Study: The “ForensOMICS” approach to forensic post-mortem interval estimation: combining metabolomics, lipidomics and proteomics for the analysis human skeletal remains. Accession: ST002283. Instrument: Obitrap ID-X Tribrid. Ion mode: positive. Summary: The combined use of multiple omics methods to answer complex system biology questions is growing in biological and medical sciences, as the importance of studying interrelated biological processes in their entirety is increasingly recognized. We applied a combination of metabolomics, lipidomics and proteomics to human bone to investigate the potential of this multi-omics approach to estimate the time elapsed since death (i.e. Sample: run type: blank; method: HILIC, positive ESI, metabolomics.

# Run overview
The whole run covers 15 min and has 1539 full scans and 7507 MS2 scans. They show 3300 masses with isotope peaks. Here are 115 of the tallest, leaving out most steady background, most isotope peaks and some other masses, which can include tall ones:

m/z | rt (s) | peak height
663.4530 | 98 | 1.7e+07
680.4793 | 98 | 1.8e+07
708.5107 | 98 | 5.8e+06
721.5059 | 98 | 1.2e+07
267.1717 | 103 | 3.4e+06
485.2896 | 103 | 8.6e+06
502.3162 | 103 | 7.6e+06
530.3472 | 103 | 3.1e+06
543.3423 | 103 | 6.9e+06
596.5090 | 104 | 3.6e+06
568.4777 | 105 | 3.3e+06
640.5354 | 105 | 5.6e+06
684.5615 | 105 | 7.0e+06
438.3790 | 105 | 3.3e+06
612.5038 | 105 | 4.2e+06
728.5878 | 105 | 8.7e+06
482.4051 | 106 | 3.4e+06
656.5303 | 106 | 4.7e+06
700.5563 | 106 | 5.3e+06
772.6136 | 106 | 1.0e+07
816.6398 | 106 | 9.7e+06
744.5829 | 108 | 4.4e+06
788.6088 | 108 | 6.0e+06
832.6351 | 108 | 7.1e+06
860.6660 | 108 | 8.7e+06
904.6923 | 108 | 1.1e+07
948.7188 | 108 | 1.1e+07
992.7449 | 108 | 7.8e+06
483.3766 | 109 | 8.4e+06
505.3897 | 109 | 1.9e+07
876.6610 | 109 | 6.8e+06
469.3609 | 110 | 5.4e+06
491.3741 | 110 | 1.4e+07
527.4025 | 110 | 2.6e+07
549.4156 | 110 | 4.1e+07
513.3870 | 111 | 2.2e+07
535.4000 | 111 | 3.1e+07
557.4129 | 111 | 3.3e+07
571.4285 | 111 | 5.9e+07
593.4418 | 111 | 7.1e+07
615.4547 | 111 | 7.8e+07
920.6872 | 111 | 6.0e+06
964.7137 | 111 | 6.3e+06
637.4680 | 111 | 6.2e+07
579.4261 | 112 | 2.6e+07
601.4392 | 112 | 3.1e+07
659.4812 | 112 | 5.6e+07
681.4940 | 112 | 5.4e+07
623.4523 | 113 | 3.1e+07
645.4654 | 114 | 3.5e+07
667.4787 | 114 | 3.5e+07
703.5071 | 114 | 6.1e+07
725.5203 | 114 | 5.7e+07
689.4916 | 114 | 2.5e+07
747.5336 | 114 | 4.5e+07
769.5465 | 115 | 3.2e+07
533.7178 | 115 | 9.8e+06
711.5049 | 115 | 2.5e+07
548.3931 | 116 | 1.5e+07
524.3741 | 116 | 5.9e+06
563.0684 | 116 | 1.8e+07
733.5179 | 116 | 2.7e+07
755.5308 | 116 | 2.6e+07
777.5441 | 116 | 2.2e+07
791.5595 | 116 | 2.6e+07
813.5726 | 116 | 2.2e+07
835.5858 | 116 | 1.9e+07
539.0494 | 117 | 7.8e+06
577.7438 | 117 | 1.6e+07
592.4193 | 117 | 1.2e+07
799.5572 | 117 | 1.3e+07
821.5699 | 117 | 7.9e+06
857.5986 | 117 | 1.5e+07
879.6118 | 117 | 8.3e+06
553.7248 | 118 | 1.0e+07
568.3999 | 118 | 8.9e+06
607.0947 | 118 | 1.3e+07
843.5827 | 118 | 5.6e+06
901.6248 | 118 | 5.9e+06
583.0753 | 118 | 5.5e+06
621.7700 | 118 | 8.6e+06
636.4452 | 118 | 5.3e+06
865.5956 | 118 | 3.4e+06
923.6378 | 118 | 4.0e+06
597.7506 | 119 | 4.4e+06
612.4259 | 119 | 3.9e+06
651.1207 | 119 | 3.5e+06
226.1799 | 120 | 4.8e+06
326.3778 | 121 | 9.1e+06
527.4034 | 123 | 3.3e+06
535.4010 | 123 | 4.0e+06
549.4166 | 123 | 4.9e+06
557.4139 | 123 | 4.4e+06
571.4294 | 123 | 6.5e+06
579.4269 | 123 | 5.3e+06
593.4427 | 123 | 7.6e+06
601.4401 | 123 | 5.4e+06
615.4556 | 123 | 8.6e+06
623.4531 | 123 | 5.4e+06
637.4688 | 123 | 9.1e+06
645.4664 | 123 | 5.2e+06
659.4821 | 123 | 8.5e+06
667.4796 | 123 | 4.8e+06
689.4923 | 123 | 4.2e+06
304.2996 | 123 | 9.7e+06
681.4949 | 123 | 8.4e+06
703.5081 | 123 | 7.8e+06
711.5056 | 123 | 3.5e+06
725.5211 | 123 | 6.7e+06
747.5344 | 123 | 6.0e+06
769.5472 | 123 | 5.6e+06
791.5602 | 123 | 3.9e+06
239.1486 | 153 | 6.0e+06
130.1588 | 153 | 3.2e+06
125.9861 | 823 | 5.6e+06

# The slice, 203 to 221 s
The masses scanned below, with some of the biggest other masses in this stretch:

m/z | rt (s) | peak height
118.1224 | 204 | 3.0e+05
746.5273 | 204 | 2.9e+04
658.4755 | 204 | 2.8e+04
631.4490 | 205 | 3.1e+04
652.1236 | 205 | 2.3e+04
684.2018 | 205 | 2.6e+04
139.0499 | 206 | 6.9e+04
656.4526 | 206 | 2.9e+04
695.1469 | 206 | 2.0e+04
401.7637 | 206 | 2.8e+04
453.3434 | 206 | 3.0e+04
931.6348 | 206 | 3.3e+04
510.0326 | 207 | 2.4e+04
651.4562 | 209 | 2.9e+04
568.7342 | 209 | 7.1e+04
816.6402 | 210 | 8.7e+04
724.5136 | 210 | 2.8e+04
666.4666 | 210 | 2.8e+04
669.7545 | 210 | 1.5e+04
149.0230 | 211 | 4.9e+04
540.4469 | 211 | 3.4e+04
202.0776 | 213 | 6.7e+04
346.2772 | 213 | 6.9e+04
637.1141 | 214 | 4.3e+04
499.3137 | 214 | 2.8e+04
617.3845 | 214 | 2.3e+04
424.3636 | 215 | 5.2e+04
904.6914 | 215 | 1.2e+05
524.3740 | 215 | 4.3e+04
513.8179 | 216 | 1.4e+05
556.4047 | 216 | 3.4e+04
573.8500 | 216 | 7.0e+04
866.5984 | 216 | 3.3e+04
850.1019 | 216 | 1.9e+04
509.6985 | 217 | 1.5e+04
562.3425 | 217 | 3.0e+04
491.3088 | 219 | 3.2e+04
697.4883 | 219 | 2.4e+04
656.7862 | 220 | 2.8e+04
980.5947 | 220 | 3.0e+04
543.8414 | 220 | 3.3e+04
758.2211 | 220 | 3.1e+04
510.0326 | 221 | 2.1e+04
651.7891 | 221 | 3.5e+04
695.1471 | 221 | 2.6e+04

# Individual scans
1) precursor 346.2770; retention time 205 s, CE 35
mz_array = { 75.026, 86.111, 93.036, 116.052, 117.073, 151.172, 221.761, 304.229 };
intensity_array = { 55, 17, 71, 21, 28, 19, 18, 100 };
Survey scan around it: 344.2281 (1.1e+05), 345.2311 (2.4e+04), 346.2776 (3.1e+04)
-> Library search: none. Tentative formulas, best first: C19H40NO2S+ 0.09. Neutral losses: C3H6 to 304.229.

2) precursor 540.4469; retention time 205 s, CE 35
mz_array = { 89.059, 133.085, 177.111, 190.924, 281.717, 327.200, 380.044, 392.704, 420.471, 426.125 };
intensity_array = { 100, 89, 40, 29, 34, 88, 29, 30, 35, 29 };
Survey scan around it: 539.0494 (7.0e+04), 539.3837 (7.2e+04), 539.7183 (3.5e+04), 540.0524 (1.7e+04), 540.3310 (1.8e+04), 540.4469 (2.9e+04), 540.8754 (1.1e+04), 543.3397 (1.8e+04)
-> [M+NH4]+ of C28H58O8; a weak lead is CCCCCCCCCCCCCCOCCOCCOCCOCCOCCOCCOCCO or something close to it. Confidence 0.51. The spectrum may be mixed.
Peak assignments:
- 327.200: C14H31O8+
Ranked candidates for C28H58O8 [M+NH4]+:
- 34% CCCCCCCCCCCCCCOCCOCCOCCOCCOCCOCCOCCO
- 66% something else

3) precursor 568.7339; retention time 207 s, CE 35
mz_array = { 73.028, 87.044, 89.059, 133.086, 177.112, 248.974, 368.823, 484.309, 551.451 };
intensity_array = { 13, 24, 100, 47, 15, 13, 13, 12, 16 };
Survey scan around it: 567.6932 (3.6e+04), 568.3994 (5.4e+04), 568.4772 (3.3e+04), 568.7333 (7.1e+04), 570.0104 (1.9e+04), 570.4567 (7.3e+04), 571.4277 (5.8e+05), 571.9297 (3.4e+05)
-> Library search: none. No formula scored well. The spectrum may be mixed.

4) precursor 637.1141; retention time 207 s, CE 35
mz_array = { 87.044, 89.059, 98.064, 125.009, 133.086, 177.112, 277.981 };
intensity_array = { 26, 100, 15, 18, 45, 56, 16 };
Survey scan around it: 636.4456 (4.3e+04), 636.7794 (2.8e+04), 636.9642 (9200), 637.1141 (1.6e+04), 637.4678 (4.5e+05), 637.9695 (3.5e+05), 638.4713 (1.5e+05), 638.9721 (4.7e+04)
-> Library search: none. Tentative formulas, best first: C29H26NaO15+ 0.29. The spectrum may be mixed.

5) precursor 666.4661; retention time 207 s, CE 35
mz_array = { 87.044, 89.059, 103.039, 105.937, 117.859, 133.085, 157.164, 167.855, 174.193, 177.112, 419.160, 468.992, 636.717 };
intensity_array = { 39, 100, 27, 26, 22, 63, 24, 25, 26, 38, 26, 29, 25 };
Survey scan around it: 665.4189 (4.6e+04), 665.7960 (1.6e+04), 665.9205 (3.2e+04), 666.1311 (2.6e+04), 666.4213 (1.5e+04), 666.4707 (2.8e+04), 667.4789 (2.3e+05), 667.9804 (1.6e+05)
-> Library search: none. No formula scored well. The spectrum may be mixed.

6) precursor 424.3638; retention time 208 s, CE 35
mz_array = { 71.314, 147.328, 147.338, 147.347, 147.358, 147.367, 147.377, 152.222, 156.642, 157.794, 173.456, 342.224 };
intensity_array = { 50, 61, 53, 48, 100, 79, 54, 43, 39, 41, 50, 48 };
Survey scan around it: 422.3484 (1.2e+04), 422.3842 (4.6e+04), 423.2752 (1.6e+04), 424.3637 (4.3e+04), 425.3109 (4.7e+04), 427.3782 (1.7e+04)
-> Ion formula C22H50NO6+; adduct and structure open. A better scan would help confirm this. Some main peaks are unassigned, so the spectrum may be mixed.

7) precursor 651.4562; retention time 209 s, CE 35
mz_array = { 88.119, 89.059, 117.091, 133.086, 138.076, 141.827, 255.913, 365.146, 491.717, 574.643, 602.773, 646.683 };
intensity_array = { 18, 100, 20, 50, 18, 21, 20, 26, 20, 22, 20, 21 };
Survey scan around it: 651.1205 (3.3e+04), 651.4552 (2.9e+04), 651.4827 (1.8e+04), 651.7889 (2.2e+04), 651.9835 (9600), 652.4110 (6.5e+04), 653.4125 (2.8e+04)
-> Best ion formula, uncertain: C36H63N2O8+. This ion alone may not settle the call. Confidence 0.80. The spectrum may be mixed.
Peak assignments:
- 117.091: C6H13O2+
- 138.076: C4H12NO4+

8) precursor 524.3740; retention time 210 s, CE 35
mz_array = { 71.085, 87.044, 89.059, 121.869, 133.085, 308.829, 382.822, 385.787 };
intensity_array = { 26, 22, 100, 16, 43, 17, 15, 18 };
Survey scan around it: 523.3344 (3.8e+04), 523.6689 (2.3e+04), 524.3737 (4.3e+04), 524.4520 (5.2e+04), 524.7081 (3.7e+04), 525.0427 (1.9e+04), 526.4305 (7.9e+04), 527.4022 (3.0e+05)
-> Best ion formula, uncertain: C26H55NO7P+. A better scan would help confirm this. Confidence 0.90. The spectrum may be mixed.
Peak assignments:
- 71.085: C5H11+
- 87.044: C4H7O2+

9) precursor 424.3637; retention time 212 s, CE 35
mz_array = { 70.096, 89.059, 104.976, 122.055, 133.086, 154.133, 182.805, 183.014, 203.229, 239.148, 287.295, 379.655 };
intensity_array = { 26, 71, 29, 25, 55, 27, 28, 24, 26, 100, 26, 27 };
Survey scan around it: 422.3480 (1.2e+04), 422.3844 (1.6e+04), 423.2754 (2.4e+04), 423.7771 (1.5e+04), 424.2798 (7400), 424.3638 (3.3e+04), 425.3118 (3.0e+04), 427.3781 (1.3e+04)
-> [M+NH4]+ of C22H46O6; a weak lead is Laureth-5, CCCCCCCCCCCCOCCOCCOCCOCCOCCO or something close to it. Confidence 0.57.
Peak assignments:
- 239.148: C10H23O6+
- 287.295: C18H39O2+

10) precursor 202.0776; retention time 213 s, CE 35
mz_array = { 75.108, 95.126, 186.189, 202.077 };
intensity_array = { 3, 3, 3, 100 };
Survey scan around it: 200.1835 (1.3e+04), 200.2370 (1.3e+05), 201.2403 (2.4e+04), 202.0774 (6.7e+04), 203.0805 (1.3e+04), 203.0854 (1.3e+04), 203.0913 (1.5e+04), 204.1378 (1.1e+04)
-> Reads as inorganic or metal-containing ion. A better scan would help confirm this. Confidence 0.78.

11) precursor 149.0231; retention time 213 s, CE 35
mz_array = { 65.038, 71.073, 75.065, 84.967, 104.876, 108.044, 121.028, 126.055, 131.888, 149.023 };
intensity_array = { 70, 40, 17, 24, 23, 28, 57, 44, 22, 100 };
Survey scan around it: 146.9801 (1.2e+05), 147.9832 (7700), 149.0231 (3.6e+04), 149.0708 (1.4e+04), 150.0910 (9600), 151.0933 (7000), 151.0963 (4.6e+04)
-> Ion formula C8H5O3+; adduct and structure open. May be an in-source fragment.

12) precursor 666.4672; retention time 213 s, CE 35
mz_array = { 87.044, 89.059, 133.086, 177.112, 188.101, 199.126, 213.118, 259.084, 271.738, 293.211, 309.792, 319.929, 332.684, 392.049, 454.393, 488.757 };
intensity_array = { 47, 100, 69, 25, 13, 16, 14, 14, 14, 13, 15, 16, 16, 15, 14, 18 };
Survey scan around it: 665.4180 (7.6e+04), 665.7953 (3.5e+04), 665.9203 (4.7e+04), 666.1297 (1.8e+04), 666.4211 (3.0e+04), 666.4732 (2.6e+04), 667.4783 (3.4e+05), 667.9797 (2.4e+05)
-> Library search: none. No formula scored well. The spectrum may be mixed.

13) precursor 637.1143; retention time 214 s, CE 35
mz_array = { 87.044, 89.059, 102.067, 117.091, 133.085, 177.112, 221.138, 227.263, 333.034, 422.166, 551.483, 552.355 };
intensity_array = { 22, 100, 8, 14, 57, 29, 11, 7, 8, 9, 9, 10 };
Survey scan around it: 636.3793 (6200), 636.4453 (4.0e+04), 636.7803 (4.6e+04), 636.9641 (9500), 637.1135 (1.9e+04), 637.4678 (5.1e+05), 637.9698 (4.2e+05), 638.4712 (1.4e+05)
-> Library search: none. Tentative formulas, best first: C31H25O15+ 0.15. The spectrum may be mixed.

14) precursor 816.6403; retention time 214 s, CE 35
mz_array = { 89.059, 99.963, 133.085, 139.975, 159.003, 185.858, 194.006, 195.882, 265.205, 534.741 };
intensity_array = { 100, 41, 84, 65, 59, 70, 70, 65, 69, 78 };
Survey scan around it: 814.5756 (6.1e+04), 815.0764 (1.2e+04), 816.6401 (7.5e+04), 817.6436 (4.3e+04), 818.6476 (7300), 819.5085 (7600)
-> Ion formula C42H90NO13+; adduct and structure open. A better scan would help confirm this. Confidence 0.97.
Peak assignments:
- 89.059: C4H9O2+
- 133.085: C6H13O3+

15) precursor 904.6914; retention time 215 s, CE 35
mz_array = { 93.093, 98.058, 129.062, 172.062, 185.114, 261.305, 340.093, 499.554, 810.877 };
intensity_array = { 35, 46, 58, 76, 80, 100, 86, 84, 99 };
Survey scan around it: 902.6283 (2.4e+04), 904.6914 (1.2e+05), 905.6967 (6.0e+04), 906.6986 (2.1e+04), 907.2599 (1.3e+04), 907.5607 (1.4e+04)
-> Best ion formula, uncertain: C46H98NO15+. A better scan would help confirm this. Some main peaks are unassigned, so the spectrum may be mixed.

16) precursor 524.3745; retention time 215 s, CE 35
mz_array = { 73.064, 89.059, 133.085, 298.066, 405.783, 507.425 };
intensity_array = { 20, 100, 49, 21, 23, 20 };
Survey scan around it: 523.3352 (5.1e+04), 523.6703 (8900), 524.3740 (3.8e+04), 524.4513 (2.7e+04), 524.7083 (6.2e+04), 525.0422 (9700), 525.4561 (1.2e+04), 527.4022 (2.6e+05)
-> Best ion formula, uncertain: C26H55NO7P+. A better scan would help confirm this. Confidence 0.90. The spectrum may be mixed.
Peak assignments:
- 73.064: C4H9O+

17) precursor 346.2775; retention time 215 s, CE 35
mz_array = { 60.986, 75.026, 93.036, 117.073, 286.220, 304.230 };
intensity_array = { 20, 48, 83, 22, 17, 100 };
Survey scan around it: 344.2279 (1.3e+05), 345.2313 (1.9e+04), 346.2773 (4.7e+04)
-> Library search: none. Tentative formulas, best first: C19H40NO2S+ 0.18. Neutral losses: C3H6 to 304.230.

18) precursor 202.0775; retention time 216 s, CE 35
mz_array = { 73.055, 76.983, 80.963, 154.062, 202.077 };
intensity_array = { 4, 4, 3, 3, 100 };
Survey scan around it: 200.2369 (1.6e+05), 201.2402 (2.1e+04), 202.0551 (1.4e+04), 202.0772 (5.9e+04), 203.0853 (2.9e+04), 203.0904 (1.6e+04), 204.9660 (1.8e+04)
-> Reads as inorganic or metal-containing ion. A better scan would help confirm this. Confidence 0.78.

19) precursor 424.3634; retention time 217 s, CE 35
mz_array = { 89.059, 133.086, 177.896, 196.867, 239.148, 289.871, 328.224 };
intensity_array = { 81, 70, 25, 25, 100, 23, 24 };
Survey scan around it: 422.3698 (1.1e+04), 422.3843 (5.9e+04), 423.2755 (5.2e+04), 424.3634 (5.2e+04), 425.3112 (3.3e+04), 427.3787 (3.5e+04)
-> [M+NH4]+ of C22H46O6; probably Laureth-5, CCCCCCCCCCCCOCCOCCOCCOCCOCCO or a near isomer. Confidence 0.74. Class: Organooxygen compounds.
Peak assignments:
- 239.148: C10H23O6+
Ranked candidates for C22H46O6 [M+NH4]+:
- 23% Laureth-5, CCCCCCCCCCCCOCCOCCOCCOCCOCCO
- 17% CCCCCCCCCCC(C)OCCOCCOCCOCCOCCO
- 9% CCCCCCCCCC(CC)OCCOCCOCCOCCOCCO
- 4% CCCCCCCC(CCCC)OCCOCCOCCOCCOCCO
- 47% something else

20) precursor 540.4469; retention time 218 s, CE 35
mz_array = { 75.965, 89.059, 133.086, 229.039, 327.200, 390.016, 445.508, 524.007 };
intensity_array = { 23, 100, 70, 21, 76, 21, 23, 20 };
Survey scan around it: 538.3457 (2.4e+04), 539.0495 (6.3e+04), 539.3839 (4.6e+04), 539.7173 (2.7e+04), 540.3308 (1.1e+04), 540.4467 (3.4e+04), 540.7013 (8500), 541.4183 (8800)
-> [M+NH4]+ of C28H58O8; a weak lead is CCCCCCCCCCCCCCOCCOCCOCCOCCOCCOCCOCCO or something close to it. Confidence 0.51.
Peak assignments:
- 327.200: C14H31O8+
Ranked candidates for C28H58O8 [M+NH4]+:
- 35% CCCCCCCCCCCCCCOCCOCCOCCOCCOCCOCCOCCO
- 65% something else

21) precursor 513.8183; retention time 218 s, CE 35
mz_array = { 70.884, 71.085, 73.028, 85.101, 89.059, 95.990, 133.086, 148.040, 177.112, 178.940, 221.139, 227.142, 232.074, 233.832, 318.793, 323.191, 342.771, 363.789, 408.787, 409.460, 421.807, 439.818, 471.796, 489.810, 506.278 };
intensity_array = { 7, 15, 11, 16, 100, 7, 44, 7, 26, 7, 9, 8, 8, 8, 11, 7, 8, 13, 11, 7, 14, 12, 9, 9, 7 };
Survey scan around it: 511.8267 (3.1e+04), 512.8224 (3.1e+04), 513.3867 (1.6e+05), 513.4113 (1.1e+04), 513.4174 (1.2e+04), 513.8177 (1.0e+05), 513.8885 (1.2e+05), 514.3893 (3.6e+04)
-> Reads as inorganic or metal-containing ion. A better scan would help confirm this. Confidence 0.77. The spectrum may be mixed.

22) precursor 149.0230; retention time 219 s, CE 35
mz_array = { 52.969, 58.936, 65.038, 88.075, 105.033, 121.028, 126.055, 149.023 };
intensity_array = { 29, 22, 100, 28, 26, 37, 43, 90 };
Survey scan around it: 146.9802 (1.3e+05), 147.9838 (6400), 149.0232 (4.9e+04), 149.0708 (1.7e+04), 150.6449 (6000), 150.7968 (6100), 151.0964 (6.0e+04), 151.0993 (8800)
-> Best ion formula, uncertain: C8H5O3+. May be an in-source fragment. Confidence 0.78.
Peak assignments:
- 65.038: C5H5+ (loss of C3O3)
- 105.033: C7H5O+ (loss of CO2)
- 121.028: C7H5O2+ (loss of CO)
- 149.023: precursor

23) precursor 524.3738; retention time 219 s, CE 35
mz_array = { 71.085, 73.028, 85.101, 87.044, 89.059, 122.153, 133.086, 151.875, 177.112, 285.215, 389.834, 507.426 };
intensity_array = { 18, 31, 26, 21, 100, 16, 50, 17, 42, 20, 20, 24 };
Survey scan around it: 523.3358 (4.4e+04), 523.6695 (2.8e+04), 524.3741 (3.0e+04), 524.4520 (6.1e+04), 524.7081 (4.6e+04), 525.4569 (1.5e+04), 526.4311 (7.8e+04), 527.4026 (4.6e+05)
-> Best ion formula, uncertain: C26H55NO7P+. A better scan would help confirm this. Confidence 0.88. The spectrum may be mixed.
Peak assignments:
- 71.085: C5H11+
- 73.028: C3H5O2+
- 85.101: C6H13+
- 87.044: C4H7O2+

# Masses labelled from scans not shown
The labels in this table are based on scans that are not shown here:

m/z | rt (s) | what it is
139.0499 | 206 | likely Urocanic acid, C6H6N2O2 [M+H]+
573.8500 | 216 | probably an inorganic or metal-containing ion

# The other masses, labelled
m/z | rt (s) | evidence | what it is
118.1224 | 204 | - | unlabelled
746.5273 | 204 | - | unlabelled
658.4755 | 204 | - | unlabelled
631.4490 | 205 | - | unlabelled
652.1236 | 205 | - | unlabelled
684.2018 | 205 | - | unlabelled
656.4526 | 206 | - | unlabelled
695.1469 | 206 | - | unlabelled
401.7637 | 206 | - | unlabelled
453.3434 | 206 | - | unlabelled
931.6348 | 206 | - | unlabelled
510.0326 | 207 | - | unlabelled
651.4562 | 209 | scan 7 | tentatively C36H63N2O8+ (the spectrum may be mixed)
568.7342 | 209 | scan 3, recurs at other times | unlabelled (perhaps background, or a peak's tail)
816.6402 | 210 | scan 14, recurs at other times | probably C42H90NO13+ (perhaps background, or a peak's tail)
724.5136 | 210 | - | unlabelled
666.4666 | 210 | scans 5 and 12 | unlabelled
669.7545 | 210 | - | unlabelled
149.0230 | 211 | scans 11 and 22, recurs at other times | probably C8H5O3+ (perhaps background, or a peak's tail)
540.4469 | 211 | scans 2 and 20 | tentatively CCCCCCCCCCCCCCOCCOCCOCCOCCOCCOCCOCCO or an isomer, C28H58O8 [M+NH4]+ (the spectrum may be mixed), usually a lab contaminant
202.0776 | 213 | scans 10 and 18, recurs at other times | probably an inorganic or metal-containing ion (perhaps background, or a peak's tail)
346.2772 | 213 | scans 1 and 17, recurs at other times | unlabelled (perhaps background, or a peak's tail)
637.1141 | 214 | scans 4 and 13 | unlabelled
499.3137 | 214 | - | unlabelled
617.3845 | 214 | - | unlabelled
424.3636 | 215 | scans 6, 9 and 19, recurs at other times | likely Laureth-5 or an isomer, C22H46O6 [M+NH4]+, usually a lab contaminant (perhaps background, or a peak's tail)
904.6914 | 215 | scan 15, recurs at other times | tentatively C46H98NO15+ (the spectrum may be mixed) (perhaps background, or a peak's tail)
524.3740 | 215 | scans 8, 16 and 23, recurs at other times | tentatively C26H55NO7P+ (the spectrum may be mixed) (perhaps background, or a peak's tail)
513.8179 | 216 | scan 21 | probably an inorganic or metal-containing ion
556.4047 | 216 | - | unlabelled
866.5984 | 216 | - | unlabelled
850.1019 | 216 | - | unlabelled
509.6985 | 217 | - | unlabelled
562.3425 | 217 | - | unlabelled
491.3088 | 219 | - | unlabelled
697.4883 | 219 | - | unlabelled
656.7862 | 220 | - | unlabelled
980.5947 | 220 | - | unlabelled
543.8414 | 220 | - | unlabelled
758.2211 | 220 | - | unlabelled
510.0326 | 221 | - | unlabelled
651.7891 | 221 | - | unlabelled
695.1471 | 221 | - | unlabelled